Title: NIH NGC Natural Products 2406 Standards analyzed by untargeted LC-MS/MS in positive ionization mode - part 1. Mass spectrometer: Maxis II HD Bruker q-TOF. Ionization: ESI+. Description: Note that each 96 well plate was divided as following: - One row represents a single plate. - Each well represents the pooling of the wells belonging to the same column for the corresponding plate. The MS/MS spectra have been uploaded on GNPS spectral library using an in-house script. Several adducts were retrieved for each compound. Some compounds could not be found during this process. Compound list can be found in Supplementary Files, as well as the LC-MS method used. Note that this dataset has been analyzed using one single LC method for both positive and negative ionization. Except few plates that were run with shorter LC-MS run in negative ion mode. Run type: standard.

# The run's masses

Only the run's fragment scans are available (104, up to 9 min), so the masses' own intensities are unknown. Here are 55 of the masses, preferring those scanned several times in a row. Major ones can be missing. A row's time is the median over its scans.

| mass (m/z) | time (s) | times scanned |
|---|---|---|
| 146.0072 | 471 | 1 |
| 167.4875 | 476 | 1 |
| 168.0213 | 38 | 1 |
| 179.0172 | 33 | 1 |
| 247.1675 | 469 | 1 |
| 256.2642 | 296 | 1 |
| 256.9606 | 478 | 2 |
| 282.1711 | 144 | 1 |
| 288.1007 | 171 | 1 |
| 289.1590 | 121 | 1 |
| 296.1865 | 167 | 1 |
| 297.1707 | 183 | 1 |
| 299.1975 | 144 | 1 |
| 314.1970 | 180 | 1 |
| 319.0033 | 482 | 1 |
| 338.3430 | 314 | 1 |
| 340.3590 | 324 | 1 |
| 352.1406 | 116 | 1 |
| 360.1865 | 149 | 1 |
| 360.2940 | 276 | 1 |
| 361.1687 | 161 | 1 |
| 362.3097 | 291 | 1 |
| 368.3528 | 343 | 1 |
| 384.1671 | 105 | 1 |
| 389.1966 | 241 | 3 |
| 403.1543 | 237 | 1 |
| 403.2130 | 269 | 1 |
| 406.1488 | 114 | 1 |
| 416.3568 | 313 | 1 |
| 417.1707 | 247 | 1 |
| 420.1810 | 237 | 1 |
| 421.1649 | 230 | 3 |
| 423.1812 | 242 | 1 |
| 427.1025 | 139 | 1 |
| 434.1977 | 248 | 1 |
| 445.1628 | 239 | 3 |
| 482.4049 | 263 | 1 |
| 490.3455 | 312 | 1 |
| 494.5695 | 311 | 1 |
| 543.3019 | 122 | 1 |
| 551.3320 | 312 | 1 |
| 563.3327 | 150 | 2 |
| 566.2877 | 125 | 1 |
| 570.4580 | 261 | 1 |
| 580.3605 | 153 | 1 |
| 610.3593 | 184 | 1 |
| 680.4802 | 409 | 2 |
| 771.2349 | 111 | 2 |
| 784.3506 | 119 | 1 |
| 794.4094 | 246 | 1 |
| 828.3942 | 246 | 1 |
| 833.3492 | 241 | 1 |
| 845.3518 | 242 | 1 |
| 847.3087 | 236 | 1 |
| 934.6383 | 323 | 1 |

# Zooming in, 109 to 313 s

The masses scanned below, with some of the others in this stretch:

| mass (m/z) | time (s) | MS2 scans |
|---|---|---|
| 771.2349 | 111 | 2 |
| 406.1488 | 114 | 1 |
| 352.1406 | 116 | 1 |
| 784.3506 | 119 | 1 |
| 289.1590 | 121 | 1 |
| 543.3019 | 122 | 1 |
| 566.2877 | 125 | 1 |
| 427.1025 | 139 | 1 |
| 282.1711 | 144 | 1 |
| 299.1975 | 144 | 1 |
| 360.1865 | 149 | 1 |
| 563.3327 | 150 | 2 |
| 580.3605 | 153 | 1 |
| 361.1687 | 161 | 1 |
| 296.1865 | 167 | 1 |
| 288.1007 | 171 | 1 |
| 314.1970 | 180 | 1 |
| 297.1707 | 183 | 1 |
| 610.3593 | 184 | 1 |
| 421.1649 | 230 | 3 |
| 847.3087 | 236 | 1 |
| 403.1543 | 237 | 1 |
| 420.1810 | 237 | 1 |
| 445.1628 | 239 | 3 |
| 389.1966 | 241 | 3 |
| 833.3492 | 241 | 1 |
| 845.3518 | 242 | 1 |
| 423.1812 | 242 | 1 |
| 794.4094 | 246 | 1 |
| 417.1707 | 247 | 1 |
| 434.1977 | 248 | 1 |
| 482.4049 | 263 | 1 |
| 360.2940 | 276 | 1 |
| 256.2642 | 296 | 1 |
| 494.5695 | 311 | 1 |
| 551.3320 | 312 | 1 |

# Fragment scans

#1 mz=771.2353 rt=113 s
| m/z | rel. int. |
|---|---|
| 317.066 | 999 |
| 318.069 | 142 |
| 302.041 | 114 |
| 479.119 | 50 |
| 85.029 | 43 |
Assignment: Tentatively COc1cc(-c2oc3cc(OC4OC(COC5OC(C)C(O)C(O)C5O)C(O)C(O)C4O)cc(O)c3c(=O)c2OC2OC(C)C(O)C(O)C2O)ccc1O or a related isomer (C34H42O20, [M+H]+). (p = 0.52). Likely class: Flavonoids.
Peak formulas, by exact mass: 85.029 C4H5O2+; 317.066 C16H13O7+

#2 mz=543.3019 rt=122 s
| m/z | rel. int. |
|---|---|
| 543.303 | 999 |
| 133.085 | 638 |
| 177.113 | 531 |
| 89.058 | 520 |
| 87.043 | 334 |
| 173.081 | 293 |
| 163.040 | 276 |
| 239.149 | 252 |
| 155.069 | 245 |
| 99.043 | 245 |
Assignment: Ion formula probably C24H47O13+. (p = 0.57).
Peak formulas, by exact mass: 87.043 C4H7O2+; 89.058 C4H9O2+; 99.043 C5H7O2+; 133.085 C6H13O3+; 155.069 C8H11O3+; 163.040 C9H7O3+; 173.081 C8H13O4+; 177.113 C8H17O4+; 239.149 C10H23O6+; 543.303 C24H47O13+ precursor
Structure candidates for C24H46O13 [M+H]+, most likely first: O=C(O)CCCCC(=O)OCCOCCOCCOCCOCCOCCOCCOCCOCCO: 7%; CC(=O)OCCOCCOCCOCCOCCOCCOCCOCCOCCOCCOC(C)=O: 6%; other: 87%

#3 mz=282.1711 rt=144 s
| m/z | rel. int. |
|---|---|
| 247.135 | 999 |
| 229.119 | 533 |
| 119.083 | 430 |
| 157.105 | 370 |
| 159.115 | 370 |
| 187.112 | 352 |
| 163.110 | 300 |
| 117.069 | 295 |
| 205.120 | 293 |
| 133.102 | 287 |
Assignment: C15H24NO4+; most likely C15H23NO4 as [M+H]+. No structure assigned. (p = 0.81).
Peak formulas, by exact mass: 117.069 C9H9+; 133.102 C10H13+; 159.115 C12H15+; 163.110 C11H15O+; 187.112 C13H15O+; 247.135 C15H19O3+
Structure candidates for C15H23NO4 [M+H]+, most likely first: CC1CC(=CCC(CC(N)=O)CC(=O)O)C(=O)C(C)C1: 14%; Cycloheximide, CC1CC(C)C(=O)C(C(O)CC2CC(=O)NC(=O)C2)C1: 7%; CC1CC(C)C(=O)C(C2CC(CC(N)=O)CC(=O)O2)C1: 3%; other: 76%

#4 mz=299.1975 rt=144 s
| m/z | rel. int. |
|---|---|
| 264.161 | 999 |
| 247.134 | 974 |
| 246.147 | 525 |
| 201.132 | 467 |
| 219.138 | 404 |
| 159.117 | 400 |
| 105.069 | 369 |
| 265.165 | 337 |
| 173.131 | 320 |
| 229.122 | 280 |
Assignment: Elutes with scan 3, and the two masses fit one molecule, C15H23NO4, as [M+H]+ there and [M+NH4]+ here. That would make the ion C15H27N2O4+.
Peak formulas, by exact mass: 105.069 C8H9+; 159.117 C12H15+; 173.131 C13H17+; 219.138 C14H19O2+; 246.147 C15H20NO2+; 264.161 C15H22NO3+
Structure candidates for C15H23NO4 [M+NH4]+, most likely first: Cycloheximide, CC1CC(C)C(=O)C(C(O)CC2CC(=O)NC(=O)C2)C1: 26%; CC1CC(C)C(=O)C(C2CC(CC(N)=O)CC(=O)O2)C1: 6%; CC1CC(C)C(=O)C(C(O)CC2CCC(=O)NC2=O)C1: 3%; other: 65%

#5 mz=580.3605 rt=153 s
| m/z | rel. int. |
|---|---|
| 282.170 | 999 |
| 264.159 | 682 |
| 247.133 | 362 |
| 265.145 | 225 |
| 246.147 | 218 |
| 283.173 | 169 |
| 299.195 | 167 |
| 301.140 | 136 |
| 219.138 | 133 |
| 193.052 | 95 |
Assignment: Ion formula probably C30H50N3O8+. (p = 0.51).
Peak formulas, by exact mass: 219.138 C14H19O2+; 247.133 C15H19O3+; 264.159 C15H22NO3+; 265.145 C15H21O4+; 282.170 C15H24NO4+; 299.195 C15H27N2O4+

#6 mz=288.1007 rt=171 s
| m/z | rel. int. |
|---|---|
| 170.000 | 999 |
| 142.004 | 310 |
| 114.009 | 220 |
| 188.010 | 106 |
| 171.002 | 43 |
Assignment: C13H19ClNO4+; most likely C13H18ClNO4 as [M+H]+. No structure assigned. (p = 0.71).
Peak formulas, by exact mass: 114.009 C5H5ClN+; 142.004 C6H5ClNO+; 170.000 C7H5ClNO2+; 188.010 C7H7ClNO3+

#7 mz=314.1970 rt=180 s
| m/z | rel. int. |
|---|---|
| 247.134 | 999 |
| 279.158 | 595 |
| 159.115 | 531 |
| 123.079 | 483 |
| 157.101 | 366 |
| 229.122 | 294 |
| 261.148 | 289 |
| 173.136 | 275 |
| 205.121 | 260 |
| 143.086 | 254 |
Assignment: Ion formula probably C16H28NO5+. (p = 0.59).
Peak formulas, by exact mass: 123.079 C8H11O+; 143.086 C11H11+; 157.101 C12H13+; 159.115 C12H15+; 205.121 C13H17O2+; 229.122 C15H17O2+; 247.134 C15H19O3+; 261.148 C16H21O3+; 279.158 C16H23O4+

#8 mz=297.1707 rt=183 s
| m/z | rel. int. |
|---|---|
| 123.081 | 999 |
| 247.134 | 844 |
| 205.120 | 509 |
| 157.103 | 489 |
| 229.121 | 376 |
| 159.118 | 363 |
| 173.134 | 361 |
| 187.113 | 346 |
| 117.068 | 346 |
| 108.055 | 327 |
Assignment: C16H25O5+; most likely C16H24O5 as [M+H]+. No structure assigned. (p = 0.83).
Peak formulas, by exact mass: 117.068 C9H9+; 123.081 C8H11O+; 157.103 C12H13+; 159.118 C12H15+; 173.134 C13H17+; 187.113 C13H15O+; 229.121 C15H17O2+; 247.134 C15H19O3+

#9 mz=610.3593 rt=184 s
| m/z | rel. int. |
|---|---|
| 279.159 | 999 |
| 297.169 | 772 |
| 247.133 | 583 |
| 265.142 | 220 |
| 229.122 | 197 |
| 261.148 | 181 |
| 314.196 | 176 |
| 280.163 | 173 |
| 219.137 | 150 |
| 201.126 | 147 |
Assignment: Comes out with scan 8, and together they fit one molecule, C16H24O5, as [M+H]+ there and [2M+NH4]+ here. The ion is then C32H52NO10+.
Peak formulas, by exact mass: 201.126 C14H17O+; 219.137 C14H19O2+; 229.122 C15H17O2+; 247.133 C15H19O3+; 261.148 C16H21O3+; 265.142 C15H21O4+; 279.159 C16H23O4+; 297.169 C16H25O5+; 314.196 C16H28NO5+

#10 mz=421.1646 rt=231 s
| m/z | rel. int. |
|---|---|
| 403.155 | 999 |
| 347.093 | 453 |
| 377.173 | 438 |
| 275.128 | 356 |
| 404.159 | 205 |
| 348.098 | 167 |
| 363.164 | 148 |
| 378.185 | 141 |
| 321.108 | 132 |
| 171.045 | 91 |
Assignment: C25H25O6+; most likely C25H24O6 as [M+H]+. No structure assigned. (p = 0.75).
Peak formulas, by exact mass: 171.045 C11H7O2+; 275.128 C16H19O4+; 347.093 C21H15O5+; 377.173 C24H25O4+; 403.155 C25H23O5+
Structure candidates for C25H24O6 [M+H]+, most likely first: Calophyllic acid, CC1Oc2c3c(c(C(=CC(=O)O)c4ccccc4)c(O)c2C(=O)C1C)OC(C)(C)C=C3: 48%; other: 52%

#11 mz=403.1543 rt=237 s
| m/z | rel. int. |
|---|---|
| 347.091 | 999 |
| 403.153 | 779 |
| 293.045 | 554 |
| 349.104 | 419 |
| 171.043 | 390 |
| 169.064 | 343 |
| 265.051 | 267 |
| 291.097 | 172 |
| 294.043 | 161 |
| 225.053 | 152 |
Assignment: Ion formula probably C25H23O5+. (p = 0.68).
Peak formulas, by exact mass: 169.064 C12H9O+; 171.043 C11H7O2+; 225.053 C14H9O3+; 265.051 C16H9O4+; 293.045 C17H9O5+; 347.091 C21H15O5+; 349.104 C21H17O5+; 403.153 C25H23O5+ precursor

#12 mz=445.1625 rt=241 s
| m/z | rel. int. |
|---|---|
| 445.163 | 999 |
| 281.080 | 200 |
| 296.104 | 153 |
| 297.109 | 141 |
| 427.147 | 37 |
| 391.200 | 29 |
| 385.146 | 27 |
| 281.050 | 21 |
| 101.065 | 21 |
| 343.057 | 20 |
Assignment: Tentatively CC1Oc2c(c(O)c3c(c2C(CC(=O)O)c2ccccc2)OC(C)(C)C=C3)C(=O)C1C or a related isomer (C25H26O6, [M+Na]+). (p = 0.68). Likely class: Benzopyrans.
Peak formulas, by exact mass: 343.057 C19H12NaO5+; 385.146 C25H21O4+; 427.147 C25H24NaO5+; 445.163 C25H26NaO6+ precursor
Structure candidates for C25H26O6 [M+Na]+, most likely first: CC1Oc2c(c(O)c3c(c2C(CC(=O)O)c2ccccc2)OC(C)(C)C=C3)C(=O)C1C: 46%; CC1Oc2c3c(c(C(CC(=O)O)c4ccccc4)c(O)c2C(=O)C1C)OC(C)(C)C=C3: 11%; other: 43%

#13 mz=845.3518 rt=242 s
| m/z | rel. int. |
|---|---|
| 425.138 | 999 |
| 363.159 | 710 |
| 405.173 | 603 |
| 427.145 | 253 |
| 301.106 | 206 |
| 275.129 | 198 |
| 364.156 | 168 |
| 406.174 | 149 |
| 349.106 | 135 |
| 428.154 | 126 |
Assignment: Ion formula probably C50H53O12+. Another ion of the same compound would help confirm this. (p = 0.69).
Peak formulas, by exact mass: 275.129 C16H19O4+; 301.106 C17H17O5+; 349.106 C21H17O5+; 363.159 C23H23O4+; 425.138 C27H21O5+; 427.145 C34H19+

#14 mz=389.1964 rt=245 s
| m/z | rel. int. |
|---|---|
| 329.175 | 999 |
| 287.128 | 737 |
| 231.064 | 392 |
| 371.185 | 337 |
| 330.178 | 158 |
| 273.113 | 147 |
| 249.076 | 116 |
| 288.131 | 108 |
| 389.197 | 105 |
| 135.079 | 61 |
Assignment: C22H29O6+; most likely C22H28O6 as [M+H]+. No structure assigned. (p = 0.99).
Peak formulas, by exact mass: 135.079 C9H11O+; 231.064 C13H11O4+; 249.076 C13H13O5+; 273.113 C16H17O4+; 287.128 C17H19O4+; 329.175 C20H25O4+; 371.185 C22H27O5+; 389.197 C22H29O6+ precursor
Structure candidates for C22H28O6 [M+H]+, most likely first: CCCC(CC(=O)O)c1c2c(c(O)c3c1OC(C)C(C)C3=O)C=CC(C)(C)O2: 27%; CCCC(CC(=O)O)c1c(O)c2c(c3c1OC(C)(C)C=C3)OC(C)C(C)C2=O: 17%; CCCC(CC(=O)O)C1=CC(C)(C)Oc2cc(O)c3c(c21)OC(C)C(C)C3=O: 3%; other: 53%

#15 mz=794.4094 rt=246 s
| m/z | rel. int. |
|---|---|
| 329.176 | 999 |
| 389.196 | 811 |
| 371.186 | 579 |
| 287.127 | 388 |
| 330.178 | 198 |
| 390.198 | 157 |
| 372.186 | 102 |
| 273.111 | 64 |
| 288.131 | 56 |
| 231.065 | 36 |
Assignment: Tentatively CCCC(CC(=O)O)c1c(O)c2c(c3c1OC(C)(C)C=C3)OC(C)C(C)C2=O or a related isomer (C22H28O6, [2M+NH4]+). (p = 0.61). Likely class: Benzopyrans. Another ion of the same compound would help confirm this.
Peak formulas, by exact mass: 273.111 C16H17O4+; 287.127 C17H19O4+; 329.176 C20H25O4+; 371.186 C22H27O5+; 372.186 C14H30NO10+; 389.196 C22H29O6+

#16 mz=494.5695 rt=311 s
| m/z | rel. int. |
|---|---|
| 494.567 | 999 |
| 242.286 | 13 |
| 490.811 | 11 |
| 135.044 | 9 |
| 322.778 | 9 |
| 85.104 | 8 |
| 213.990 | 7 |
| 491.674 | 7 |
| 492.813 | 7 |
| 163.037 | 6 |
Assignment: Ion formula probably C34H72N+. This scan alone may not settle the call.

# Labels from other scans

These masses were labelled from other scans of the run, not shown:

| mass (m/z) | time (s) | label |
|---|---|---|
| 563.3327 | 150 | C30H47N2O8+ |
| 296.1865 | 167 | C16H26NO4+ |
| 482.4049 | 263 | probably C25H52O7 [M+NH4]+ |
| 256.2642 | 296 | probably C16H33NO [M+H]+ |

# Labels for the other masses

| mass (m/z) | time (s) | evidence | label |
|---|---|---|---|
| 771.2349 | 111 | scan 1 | tentatively COc1cc(-c2oc3cc(OC4OC(COC5OC(C)C(O)C(O)C5O)C(O)C(O)C4O)cc(O)c3c(=O)c2OC2OC(C)C(O)C(O)C2O)ccc1O or an isomer, C34H42O20 [M+H]+ |
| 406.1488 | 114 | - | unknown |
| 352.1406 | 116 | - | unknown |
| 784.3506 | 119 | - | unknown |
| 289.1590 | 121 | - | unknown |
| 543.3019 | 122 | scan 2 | tentatively C24H47O13+ |
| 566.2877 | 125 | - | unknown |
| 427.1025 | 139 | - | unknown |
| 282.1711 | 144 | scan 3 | probably C15H23NO4 [M+H]+ |
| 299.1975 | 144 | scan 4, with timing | probably [M+NH4]+ of the molecule that gives 282.1711 (C15H23NO4) |
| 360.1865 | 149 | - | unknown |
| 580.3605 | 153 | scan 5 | tentatively C30H50N3O8+ |
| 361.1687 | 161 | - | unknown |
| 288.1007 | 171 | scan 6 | probably C13H18ClNO4 [M+H]+ |
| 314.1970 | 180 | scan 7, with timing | probably [M+NH4]+ of the molecule that gives 297.1707 (C16H24O5) |
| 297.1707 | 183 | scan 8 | probably C16H24O5 [M+H]+ |
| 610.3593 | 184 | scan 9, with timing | probably [2M+NH4]+ of the molecule that gives 297.1707 (C16H24O5) |
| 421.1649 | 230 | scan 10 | probably C25H24O6 [M+H]+ |
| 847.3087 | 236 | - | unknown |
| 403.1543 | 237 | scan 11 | tentatively C25H23O5+ |
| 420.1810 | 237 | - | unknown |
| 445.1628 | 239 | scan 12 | tentatively CC1Oc2c(c(O)c3c(c2C(CC(=O)O)c2ccccc2)OC(C)(C)C=C3)C(=O)C1C or an isomer, C25H26O6 [M+Na]+ |
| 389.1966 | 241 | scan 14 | probably C22H28O6 [M+H]+ |
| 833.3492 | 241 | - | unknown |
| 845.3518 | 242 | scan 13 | tentatively C50H53O12+ |
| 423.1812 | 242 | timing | probably [M+H]+ of the molecule that gives 445.1628 (C25H26O6) |
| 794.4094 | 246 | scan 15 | tentatively CCCC(CC(=O)O)c1c(O)c2c(c3c1OC(C)(C)C=C3)OC(C)C(C)C2=O or an isomer, C22H28O6 [2M+NH4]+ |
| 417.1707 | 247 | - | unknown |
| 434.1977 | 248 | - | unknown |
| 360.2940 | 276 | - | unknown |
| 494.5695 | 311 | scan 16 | tentatively C34H72N+ |
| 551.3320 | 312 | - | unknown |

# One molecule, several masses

- At 144 s, 2 masses probably come from one molecule, C15H23NO4: 282.1711 [M+H]+ and 299.1975 [M+NH4]+.
- At 183 s, 3 masses probably come from one molecule, C16H24O5: 297.1707 [M+H]+, 314.1970 [M+NH4]+ and 610.3593 [2M+NH4]+.
- At 239 s, 2 masses probably come from one molecule, tentatively CC1Oc2c(c(O)c3c(c2C(CC(=O)O)c2ccccc2)OC(C)(C)C=C3)C(=O)C1C or an isomer (C25H26O6): 445.1628 [M+Na]+ and 423.1812 [M+H]+.